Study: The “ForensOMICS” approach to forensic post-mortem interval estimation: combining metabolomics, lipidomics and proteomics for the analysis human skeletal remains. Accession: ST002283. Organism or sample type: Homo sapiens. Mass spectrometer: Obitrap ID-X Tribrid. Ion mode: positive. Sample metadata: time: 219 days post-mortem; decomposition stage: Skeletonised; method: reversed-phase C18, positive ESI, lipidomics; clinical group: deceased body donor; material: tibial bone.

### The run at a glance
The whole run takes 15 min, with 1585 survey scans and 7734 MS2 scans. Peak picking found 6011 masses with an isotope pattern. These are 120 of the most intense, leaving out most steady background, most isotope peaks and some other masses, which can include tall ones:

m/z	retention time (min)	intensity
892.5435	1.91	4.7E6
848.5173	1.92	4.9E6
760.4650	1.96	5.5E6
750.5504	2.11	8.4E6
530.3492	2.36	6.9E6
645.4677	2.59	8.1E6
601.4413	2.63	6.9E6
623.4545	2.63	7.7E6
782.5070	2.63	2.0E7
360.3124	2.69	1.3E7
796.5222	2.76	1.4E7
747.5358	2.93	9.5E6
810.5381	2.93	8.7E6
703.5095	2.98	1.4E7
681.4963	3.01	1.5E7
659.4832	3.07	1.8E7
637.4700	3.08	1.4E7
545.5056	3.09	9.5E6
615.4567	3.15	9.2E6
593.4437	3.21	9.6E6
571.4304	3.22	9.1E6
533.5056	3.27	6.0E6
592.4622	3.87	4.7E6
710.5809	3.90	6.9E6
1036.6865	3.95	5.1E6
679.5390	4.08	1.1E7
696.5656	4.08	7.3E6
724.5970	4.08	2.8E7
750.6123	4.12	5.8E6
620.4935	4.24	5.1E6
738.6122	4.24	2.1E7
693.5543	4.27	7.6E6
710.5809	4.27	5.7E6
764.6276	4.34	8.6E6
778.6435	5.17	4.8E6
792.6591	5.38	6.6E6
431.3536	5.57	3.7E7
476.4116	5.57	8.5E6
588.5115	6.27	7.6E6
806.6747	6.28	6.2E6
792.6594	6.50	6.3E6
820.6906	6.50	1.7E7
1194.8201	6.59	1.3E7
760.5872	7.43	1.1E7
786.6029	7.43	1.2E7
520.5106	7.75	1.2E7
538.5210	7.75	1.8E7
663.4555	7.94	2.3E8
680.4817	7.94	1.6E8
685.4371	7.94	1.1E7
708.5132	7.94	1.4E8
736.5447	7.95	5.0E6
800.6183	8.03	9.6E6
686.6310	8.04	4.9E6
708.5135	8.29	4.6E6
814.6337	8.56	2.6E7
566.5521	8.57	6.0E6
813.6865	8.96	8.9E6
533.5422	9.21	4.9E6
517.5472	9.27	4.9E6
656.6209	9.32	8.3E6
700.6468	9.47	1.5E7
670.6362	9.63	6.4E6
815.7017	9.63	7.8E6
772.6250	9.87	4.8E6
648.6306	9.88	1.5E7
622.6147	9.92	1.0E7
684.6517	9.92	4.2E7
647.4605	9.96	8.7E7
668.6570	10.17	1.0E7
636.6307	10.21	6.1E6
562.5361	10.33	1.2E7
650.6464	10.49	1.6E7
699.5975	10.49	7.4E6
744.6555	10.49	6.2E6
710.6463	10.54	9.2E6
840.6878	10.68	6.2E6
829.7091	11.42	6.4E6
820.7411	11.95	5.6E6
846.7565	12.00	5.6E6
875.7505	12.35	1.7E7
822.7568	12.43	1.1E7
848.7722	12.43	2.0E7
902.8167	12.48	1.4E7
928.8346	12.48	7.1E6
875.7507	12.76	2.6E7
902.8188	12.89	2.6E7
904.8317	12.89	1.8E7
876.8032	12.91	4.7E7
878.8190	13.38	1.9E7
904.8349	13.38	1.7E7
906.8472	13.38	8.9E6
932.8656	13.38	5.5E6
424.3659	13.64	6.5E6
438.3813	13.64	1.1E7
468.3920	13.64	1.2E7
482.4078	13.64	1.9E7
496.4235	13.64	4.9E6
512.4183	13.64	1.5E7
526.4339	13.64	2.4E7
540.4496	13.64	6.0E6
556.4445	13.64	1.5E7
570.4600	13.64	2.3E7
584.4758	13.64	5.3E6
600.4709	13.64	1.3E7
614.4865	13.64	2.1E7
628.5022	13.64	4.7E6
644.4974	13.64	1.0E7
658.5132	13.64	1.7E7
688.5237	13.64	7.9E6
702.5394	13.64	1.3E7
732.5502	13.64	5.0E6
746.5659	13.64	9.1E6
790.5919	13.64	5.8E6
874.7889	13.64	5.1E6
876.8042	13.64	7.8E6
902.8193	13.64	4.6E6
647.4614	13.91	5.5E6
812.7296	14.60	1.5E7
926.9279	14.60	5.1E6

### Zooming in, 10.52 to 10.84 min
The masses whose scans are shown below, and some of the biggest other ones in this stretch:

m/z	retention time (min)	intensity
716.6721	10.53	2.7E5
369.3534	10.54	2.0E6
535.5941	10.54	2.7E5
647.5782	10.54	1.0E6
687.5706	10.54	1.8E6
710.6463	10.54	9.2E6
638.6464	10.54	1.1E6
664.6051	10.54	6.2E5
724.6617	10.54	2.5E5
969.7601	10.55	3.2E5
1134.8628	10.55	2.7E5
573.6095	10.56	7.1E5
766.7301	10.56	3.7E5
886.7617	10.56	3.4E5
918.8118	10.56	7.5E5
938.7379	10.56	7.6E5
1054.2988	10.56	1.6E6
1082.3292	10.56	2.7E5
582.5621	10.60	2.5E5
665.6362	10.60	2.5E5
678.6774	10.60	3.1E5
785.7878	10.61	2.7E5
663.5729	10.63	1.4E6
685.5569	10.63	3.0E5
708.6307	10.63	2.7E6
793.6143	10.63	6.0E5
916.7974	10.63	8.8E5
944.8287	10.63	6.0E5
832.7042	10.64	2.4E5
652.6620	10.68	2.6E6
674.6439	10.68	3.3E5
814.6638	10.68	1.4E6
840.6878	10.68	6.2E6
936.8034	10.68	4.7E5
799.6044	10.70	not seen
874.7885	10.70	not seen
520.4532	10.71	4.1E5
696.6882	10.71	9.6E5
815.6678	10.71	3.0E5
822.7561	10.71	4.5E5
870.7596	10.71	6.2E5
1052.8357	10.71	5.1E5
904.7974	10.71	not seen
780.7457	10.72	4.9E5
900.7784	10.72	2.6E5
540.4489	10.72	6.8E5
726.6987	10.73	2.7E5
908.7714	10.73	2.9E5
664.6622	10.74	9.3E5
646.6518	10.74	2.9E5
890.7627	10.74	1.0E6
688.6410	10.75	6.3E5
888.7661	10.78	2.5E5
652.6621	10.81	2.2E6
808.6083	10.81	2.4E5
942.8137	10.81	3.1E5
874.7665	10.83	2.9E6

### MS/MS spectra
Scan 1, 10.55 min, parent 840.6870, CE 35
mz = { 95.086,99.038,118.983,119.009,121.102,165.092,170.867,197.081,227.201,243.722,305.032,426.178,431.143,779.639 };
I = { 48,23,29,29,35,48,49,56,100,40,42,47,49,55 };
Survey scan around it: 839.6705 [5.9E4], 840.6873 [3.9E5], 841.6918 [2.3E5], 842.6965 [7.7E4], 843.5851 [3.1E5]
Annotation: Low-mass fragments fit 165.092 C10H13O2+, 121.102 C9H13+, 95.086 C7H11+.

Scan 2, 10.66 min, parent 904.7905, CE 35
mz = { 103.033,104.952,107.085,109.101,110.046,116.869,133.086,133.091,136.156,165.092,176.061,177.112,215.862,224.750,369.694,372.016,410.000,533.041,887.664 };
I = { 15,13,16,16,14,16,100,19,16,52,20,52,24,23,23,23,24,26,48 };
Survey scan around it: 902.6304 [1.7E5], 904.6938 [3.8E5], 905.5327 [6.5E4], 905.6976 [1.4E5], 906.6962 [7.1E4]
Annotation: Low-mass fragments fit 165.092 C10H13O2+, 109.101 C8H13+, 107.085 C8H11+.

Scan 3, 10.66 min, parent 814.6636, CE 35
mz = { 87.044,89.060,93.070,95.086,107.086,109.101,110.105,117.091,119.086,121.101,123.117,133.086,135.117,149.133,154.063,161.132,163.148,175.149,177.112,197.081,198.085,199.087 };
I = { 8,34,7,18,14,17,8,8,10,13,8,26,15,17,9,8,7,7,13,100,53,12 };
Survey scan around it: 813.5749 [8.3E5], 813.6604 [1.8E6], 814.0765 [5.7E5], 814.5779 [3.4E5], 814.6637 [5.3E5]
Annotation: Low-mass fragments fit 163.148 C12H19+, 161.132 C12H17+, 149.133 C11H17+, 135.117 C10H15+, 123.117 C9H15+, 121.101 C9H13+, 119.086 C9H11+, 117.091 C6H13O2+, 109.101 C8H13+, 107.086 C8H11+, 95.086 C7H11+, 93.070 C7H9+, 89.060 C4H9O2+, 87.044 C4H7O2+. Commonly read as 89.060 (polyethylene glycol unit), though other structures fit. The spectrum may be mixed.

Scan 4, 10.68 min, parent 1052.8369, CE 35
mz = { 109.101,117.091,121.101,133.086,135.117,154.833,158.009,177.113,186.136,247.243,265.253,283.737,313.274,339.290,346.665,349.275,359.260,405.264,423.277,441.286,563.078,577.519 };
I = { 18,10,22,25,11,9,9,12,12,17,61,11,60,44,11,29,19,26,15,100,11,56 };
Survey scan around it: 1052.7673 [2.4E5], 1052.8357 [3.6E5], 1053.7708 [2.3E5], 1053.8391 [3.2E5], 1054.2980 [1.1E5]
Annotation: Low-mass fragments fit 135.117 C10H15+, 121.101 C9H13+, 117.091 C6H13O2+, 109.101 C8H13+.

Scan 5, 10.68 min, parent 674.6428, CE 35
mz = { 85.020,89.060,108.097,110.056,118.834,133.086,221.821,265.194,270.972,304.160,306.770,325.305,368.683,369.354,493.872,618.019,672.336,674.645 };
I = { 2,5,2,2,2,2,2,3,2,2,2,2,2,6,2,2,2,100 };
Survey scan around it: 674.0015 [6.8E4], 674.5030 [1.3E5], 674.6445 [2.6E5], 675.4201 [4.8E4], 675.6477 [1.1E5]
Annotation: Ion formula C42H85NNaO3+; adduct and structure open. Another ion of the same compound would help confirm this.

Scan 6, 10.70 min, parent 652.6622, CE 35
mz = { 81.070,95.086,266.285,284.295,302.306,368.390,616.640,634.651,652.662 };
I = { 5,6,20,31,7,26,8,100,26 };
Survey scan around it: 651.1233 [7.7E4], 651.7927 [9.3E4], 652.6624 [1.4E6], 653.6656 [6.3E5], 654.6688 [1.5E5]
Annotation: C42H85NO3, seen as [M+H]+: Cer 42:0;O2.
Peak formulas, by exact mass: 95.086 C7H11+; 266.285 C18H36N+; 284.295 C18H38NO+; 302.306 C18H40NO2+; 368.390 C24H50NO+; 616.640 C42H82NO+ (2 H2O lost); 634.651 C42H84NO2+ (H2O lost); 652.662 C42H86NO3+ precursor

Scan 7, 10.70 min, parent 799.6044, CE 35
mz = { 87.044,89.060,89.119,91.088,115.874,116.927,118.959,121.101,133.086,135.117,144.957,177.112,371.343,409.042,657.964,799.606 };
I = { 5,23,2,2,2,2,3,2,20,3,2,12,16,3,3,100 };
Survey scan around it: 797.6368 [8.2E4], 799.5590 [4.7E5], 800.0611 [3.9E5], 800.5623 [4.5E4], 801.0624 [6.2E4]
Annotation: Low-mass fragments fit 135.117 C10H15+, 121.101 C9H13+, 89.060 C4H9O2+, 87.044 C4H7O2+. Commonly read as 89.060 (polyethylene glycol unit), though other structures fit.

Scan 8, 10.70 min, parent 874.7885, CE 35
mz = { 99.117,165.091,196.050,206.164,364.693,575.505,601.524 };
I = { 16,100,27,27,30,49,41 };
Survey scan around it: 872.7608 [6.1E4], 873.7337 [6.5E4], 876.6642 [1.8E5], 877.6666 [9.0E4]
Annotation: C55H104NO6+; most likely C55H100O6 as [M+NH4]+. No structure assigned. Confidence 0.87.
Peak formulas, by exact mass: 99.117 C7H15+; 165.091 C10H13O2+; 575.505 C37H67O4+

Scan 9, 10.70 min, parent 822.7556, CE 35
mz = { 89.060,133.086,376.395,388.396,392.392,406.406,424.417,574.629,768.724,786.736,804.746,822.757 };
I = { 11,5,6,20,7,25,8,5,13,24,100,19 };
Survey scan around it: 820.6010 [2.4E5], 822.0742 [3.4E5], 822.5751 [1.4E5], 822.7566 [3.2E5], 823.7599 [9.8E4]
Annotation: A weak lead: Cer 51:2;O5, C51H99NO6, [M+H]+. Confidence 0.58.
Peak formulas, by exact mass: 376.395 C26H50N+; 406.406 C27H52NO+; 424.417 C27H54NO2+; 574.629 C40H80N+; 768.724 C51H94NO3+ (3 H2O lost); 786.736 C51H96NO4+ (2 H2O lost); 804.746 C51H98NO5+ (H2O lost); 822.757 C51H100NO6+ precursor

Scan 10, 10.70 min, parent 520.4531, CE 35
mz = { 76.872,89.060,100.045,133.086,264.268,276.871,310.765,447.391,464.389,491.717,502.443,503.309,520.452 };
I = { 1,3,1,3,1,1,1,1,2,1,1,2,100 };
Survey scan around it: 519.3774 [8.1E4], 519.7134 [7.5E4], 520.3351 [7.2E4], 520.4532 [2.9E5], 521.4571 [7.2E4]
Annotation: Mass differences fit H2O to 502.443, C4H8 to 464.389. Low-mass fragments fit 89.060 C4H9O2+. Commonly read as 89.060 (polyethylene glycol unit), though other structures fit.

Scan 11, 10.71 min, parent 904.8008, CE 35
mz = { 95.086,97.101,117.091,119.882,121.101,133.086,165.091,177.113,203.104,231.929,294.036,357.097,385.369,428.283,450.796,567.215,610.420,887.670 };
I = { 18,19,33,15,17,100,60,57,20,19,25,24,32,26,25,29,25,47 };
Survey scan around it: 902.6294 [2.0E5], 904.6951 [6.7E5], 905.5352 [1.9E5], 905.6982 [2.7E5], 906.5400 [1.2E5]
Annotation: Best ion formula, uncertain: C56H106NO7+.
Peak formulas, by exact mass: 95.086 C7H11+; 97.101 C7H13+; 117.091 C6H13O2+; 121.101 C9H13+; 165.091 C10H13O2+; 385.369 C24H49O3+

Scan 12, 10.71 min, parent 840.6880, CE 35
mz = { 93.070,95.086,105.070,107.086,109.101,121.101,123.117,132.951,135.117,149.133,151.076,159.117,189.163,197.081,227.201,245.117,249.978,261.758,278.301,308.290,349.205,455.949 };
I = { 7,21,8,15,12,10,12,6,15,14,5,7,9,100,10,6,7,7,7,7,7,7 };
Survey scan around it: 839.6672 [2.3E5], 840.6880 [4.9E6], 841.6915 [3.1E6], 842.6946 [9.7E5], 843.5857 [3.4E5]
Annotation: Low-mass fragments fit 159.117 C12H15+, 151.076 C9H11O2+, 149.133 C11H17+, 135.117 C10H15+, 123.117 C9H15+, 121.101 C9H13+, 109.101 C8H13+, 107.086 C8H11+, 105.070 C8H9+, 95.086 C7H11+, 93.070 C7H9+.

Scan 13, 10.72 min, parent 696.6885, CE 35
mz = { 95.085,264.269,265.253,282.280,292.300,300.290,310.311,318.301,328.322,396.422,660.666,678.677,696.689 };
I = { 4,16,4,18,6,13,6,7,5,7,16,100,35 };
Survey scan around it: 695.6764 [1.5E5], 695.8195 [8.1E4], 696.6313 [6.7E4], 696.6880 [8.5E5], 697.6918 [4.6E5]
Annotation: C44H90NO4+; most likely C44H89NO4 as [M+H]+. No structure assigned. Confidence 0.99.
Peak formulas, by exact mass: 95.085 C7H11+; 264.269 C18H34N+; 265.253 C18H33O+; 282.280 C18H36NO+; 292.300 C20H38N+; 300.290 C18H38NO2+; 310.311 C20H40NO+; 318.301 C18H40NO3+; 328.322 C20H42NO2+; 396.422 C26H54NO+; 660.666 C44H86NO2+ (2 H2O lost); 678.677 C44H88NO3+ (H2O lost); 696.689 C44H90NO4+ precursor

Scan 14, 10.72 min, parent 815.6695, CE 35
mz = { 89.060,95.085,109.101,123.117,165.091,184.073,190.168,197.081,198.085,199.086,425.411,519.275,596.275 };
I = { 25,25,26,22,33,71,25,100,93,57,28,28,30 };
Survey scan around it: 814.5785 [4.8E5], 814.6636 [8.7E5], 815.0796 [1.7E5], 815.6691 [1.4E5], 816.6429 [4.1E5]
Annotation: Low-mass fragments fit 165.091 C10H13O2+, 123.117 C9H15+, 109.101 C8H13+, 95.085 C7H11+, 89.060 C4H9O2+. Commonly read as 89.060 (polyethylene glycol unit), though other structures fit. The spectrum may be mixed.

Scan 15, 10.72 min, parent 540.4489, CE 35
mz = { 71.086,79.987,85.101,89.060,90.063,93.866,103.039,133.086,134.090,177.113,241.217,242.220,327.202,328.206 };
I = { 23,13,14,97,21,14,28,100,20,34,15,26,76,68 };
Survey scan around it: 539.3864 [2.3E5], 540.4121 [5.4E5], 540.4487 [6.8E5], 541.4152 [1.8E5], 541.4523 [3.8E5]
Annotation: [M+NH4]+ of C28H58O8; a weak lead is CCCCCCCCCCCCCCOCCOCCOCCOCCOCCOCCOCCO or something close to it. Confidence 0.51.
Peak formulas, by exact mass: 71.086 C5H11+; 85.101 C6H13+; 103.039 C4H7O3+; 241.217 C15H29O2+; 327.202 C14H31O8+
Chance of each structure for C28H58O8 [M+NH4]+: CCCCCCCCCCCCCCOCCOCCOCCOCCOCCOCCOCCO (34%); something else (66%)

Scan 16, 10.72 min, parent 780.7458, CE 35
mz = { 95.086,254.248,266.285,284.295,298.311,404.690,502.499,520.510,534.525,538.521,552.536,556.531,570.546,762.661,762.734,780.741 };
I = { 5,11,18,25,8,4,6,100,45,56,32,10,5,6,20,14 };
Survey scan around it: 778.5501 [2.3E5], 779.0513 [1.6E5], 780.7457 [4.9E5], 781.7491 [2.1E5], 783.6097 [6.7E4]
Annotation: [M+H]+ of C49H97NO5; a weak lead is CCCCCCCCCCCCCCCC(O)C(CO)NC(=O)CC(CCCCCCCCCCCCC)OC(=O)CCCCCCCCCCCCCC or something close to it. Confidence 0.63.
Peak formulas, by exact mass: 95.086 C7H11+; 254.248 C16H32NO+; 266.285 C18H36N+; 284.295 C18H38NO+; 298.311 C19H40NO+; 520.510 C34H66NO2+; 534.525 C35H68NO2+; 538.521 C34H68NO3+; 552.536 C35H70NO3+; 556.531 C34H70NO4+; 570.546 C35H72NO4+; 762.734 C49H96NO4+ (H2O lost); 780.741 C49H98NO5+ precursor

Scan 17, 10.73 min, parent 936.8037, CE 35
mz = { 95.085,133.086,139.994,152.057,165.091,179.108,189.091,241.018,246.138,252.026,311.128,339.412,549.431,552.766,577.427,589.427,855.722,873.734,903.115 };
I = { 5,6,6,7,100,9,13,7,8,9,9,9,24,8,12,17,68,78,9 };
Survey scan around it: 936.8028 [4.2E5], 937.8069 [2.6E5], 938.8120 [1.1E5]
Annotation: Best ion formula, uncertain: C60H106NO6+. Confidence 0.79.
Peak formulas, by exact mass: 95.085 C7H11+; 165.091 C10H13O2+; 179.108 C11H15O2+; 189.091 C12H13O2+; 311.128 C19H19O4+; 549.431 C37H57O3+; 855.722 C58H95O4+; 873.734 C58H97O5+

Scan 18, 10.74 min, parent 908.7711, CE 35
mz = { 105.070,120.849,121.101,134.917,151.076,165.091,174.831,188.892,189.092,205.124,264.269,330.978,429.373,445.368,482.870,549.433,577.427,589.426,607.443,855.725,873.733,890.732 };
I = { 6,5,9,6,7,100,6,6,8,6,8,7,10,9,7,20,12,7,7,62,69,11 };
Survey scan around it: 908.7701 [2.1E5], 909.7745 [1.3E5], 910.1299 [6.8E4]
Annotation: C58H102NO6+; most likely C58H98O6 as [M+NH4]+. No structure assigned. Confidence 0.75.
Peak formulas, by exact mass: 105.070 C8H9+; 121.101 C9H13+; 151.076 C9H11O2+; 165.091 C10H13O2+; 189.092 C12H13O2+; 205.124 C13H17O2+; 264.269 C18H34N+; 429.373 C29H49O2+; 445.368 C29H49O3+; 549.433 C37H57O3+; 855.725 C58H95O4+ (2 H2O + NH3 lost); 873.733 C58H97O5+ (H2O + NH3 lost)

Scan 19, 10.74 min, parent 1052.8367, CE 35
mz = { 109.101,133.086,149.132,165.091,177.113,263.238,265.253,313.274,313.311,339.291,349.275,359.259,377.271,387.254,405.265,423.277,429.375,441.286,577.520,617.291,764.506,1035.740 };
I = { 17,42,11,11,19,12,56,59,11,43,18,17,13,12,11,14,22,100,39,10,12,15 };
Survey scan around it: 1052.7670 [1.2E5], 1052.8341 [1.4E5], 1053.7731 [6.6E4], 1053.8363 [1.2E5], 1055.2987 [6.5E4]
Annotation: Low-mass fragments fit 165.091 C10H13O2+, 149.132 C11H17+, 109.101 C8H13+.

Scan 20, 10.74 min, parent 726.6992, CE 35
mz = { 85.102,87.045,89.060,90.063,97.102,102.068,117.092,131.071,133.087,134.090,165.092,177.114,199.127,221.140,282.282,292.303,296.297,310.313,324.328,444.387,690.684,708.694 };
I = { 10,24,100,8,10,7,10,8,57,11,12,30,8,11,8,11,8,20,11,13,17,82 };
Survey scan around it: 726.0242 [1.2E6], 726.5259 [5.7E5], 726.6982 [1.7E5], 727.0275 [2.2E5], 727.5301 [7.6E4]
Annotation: Best ion formula, uncertain: C45H92NO5+. Confidence 0.58. The spectrum may be mixed.
Peak formulas, by exact mass: 85.102 C6H13+; 87.045 C4H7O2+; 97.102 C7H13+; 117.092 C6H13O2+; 131.071 C6H11O3+

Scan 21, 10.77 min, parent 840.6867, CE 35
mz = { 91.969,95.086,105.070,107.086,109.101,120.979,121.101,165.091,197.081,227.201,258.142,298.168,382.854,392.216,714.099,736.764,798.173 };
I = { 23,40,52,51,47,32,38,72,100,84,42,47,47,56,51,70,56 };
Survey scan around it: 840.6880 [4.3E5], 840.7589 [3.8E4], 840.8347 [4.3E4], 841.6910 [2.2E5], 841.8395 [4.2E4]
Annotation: Low-mass fragments fit 121.101 C9H13+, 109.101 C8H13+, 107.086 C8H11+, 105.070 C8H9+, 95.086 C7H11+.

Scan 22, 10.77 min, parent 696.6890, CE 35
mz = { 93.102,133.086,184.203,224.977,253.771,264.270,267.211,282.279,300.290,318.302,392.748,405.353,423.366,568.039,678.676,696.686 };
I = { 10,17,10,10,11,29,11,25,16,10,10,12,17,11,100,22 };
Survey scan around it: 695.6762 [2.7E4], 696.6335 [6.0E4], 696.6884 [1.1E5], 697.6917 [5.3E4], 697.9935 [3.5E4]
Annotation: C44H90NO4+; most likely C44H89NO4 as [M+H]+. No structure assigned. Confidence 0.77.
Peak formulas, by exact mass: 264.270 C18H34N+; 282.279 C18H36NO+; 300.290 C18H38NO2+; 678.676 C44H88NO3+ (H2O lost); 696.686 C44H90NO4+ precursor

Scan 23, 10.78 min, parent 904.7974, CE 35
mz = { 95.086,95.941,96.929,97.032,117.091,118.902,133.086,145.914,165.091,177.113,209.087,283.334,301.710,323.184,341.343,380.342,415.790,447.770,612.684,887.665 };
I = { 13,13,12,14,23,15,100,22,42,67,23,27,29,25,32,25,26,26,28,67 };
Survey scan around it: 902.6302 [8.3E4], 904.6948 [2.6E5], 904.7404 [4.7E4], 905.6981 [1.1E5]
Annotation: Best ion formula, uncertain: C56H106NO7+. This scan alone may not settle the call.

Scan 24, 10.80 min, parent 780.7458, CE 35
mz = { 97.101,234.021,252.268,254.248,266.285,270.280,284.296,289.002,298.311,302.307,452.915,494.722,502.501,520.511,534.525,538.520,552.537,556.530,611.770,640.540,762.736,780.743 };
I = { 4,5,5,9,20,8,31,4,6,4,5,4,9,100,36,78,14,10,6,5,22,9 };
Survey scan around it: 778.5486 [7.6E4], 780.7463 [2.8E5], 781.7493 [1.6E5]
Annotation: [M+H]+ of C49H97NO5; a weak lead is CCCCCCCCCCCCCCCC(O)C(CO)NC(=O)CC(CCCCCCCCCCCCC)OC(=O)CCCCCCCCCCCCCC or something close to it. Confidence 0.52.
Peak formulas, by exact mass: 97.101 C7H13+; 252.268 C17H34N+; 254.248 C16H32NO+; 266.285 C18H36N+; 270.280 C17H36NO+; 284.296 C18H38NO+; 298.311 C19H40NO+; 520.511 C34H66NO2+; 534.525 C35H68NO2+; 538.520 C34H68NO3+; 552.537 C35H70NO3+; 556.530 C34H70NO4+; 762.736 C49H96NO4+ (H2O lost); 780.743 C49H98NO5+ precursor
Chance of each structure for C49H97NO5 [M+H]+: CCCCCCCCCCCCCCCC(O)C(CO)NC(=O)CC(CCCCCCCCCCCCC)OC(=O)CCCCCCCCCCCCCC (39%); CCCCCCCCCCCCCCCC(O)C(CO)NC(=O)CCCCCCCCCCCCCCCOC(=O)CCCCCCCCCCCCCC (5%); something else (56%)

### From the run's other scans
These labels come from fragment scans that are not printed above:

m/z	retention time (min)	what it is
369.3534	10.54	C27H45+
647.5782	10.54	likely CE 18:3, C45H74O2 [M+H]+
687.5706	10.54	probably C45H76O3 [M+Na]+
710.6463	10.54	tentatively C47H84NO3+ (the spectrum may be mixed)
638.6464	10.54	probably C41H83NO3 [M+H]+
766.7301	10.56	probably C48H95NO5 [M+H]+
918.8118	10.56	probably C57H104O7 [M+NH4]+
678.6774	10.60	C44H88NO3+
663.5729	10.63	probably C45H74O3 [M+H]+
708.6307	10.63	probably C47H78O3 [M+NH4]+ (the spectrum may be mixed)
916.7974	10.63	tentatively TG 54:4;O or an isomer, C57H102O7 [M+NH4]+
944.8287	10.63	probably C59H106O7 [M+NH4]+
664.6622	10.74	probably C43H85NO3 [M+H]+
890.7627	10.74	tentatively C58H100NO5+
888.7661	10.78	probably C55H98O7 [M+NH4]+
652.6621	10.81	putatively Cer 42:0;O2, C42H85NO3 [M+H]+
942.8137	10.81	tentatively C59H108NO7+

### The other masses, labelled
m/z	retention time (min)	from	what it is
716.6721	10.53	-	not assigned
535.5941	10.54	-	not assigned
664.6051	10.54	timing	probably [M+NH4]+ of the molecule that gives 647.5782 (likely CE 18:3)
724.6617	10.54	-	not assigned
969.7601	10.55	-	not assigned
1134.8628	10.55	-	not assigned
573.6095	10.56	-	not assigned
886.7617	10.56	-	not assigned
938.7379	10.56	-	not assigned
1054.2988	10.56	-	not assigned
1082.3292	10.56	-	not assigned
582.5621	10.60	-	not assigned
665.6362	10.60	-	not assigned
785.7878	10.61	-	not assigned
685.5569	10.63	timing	probably [M+Na]+ of the molecule that gives 663.5729 (C45H74O3)
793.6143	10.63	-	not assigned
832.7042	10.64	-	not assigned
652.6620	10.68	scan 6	putatively Cer 42:0;O2, C42H85NO3 [M+H]+
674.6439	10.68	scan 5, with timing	probably [M+Na]+ of the molecule that gives 652.6620 (putatively Cer 42:0;O2)
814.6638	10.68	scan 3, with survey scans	probably an isotope peak of 812.6572
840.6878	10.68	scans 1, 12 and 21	not assigned
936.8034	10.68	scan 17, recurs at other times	tentatively C60H106NO6+ (perhaps background, or a peak's tail)
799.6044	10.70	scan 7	not assigned
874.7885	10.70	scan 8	probably C55H100O6 [M+NH4]+ (not in the survey scan, so doubtful)
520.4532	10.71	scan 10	not assigned
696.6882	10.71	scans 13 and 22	probably C44H89NO4 [M+H]+
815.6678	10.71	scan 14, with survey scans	probably an isotope peak of 812.6572
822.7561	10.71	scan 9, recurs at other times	tentatively Cer 51:2;O5, C51H99NO6 [M+H]+ (perhaps background, or a peak's tail)
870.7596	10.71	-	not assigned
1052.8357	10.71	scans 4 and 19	not assigned
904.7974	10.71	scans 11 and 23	tentatively C56H106NO7+ (not in the survey scan, so doubtful)
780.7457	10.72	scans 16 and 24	tentatively CCCCCCCCCCCCCCCC(O)C(CO)NC(=O)CC(CCCCCCCCCCCCC)OC(=O)CCCCCCCCCCCCCC or an isomer, C49H97NO5 [M+H]+
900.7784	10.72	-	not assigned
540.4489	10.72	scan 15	tentatively CCCCCCCCCCCCCCOCCOCCOCCOCCOCCOCCOCCO or an isomer, C28H58O8 [M+NH4]+, usually a lab contaminant
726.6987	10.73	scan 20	tentatively C45H92NO5+ (the spectrum may be mixed)
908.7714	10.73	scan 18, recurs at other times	probably C58H98O6 [M+NH4]+ (perhaps background, or a peak's tail)
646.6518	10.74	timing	probably [M+H-H2O]+ of the molecule that gives 664.6622 (C43H85NO3)
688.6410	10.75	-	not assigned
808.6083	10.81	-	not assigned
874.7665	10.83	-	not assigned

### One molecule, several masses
- At 10.54 min, 2 masses probably come from one molecule, likely CE 18:3 (C45H74O2): 647.5782 [M+H]+ and 664.6051 [M+NH4]+.
- At 10.63 min, 2 masses probably come from one molecule, C45H74O3: 663.5729 [M+H]+ and 685.5569 [M+Na]+.
- At 10.68 min, 2 masses probably come from one molecule, putatively Cer 42:0;O2 (C42H85NO3): 652.6620 [M+H]+ and 674.6439 [M+Na]+.
- At 10.74 min, 2 masses probably come from one molecule, C43H85NO3: 664.6622 [M+H]+ and 646.6518 [M+H-H2O]+.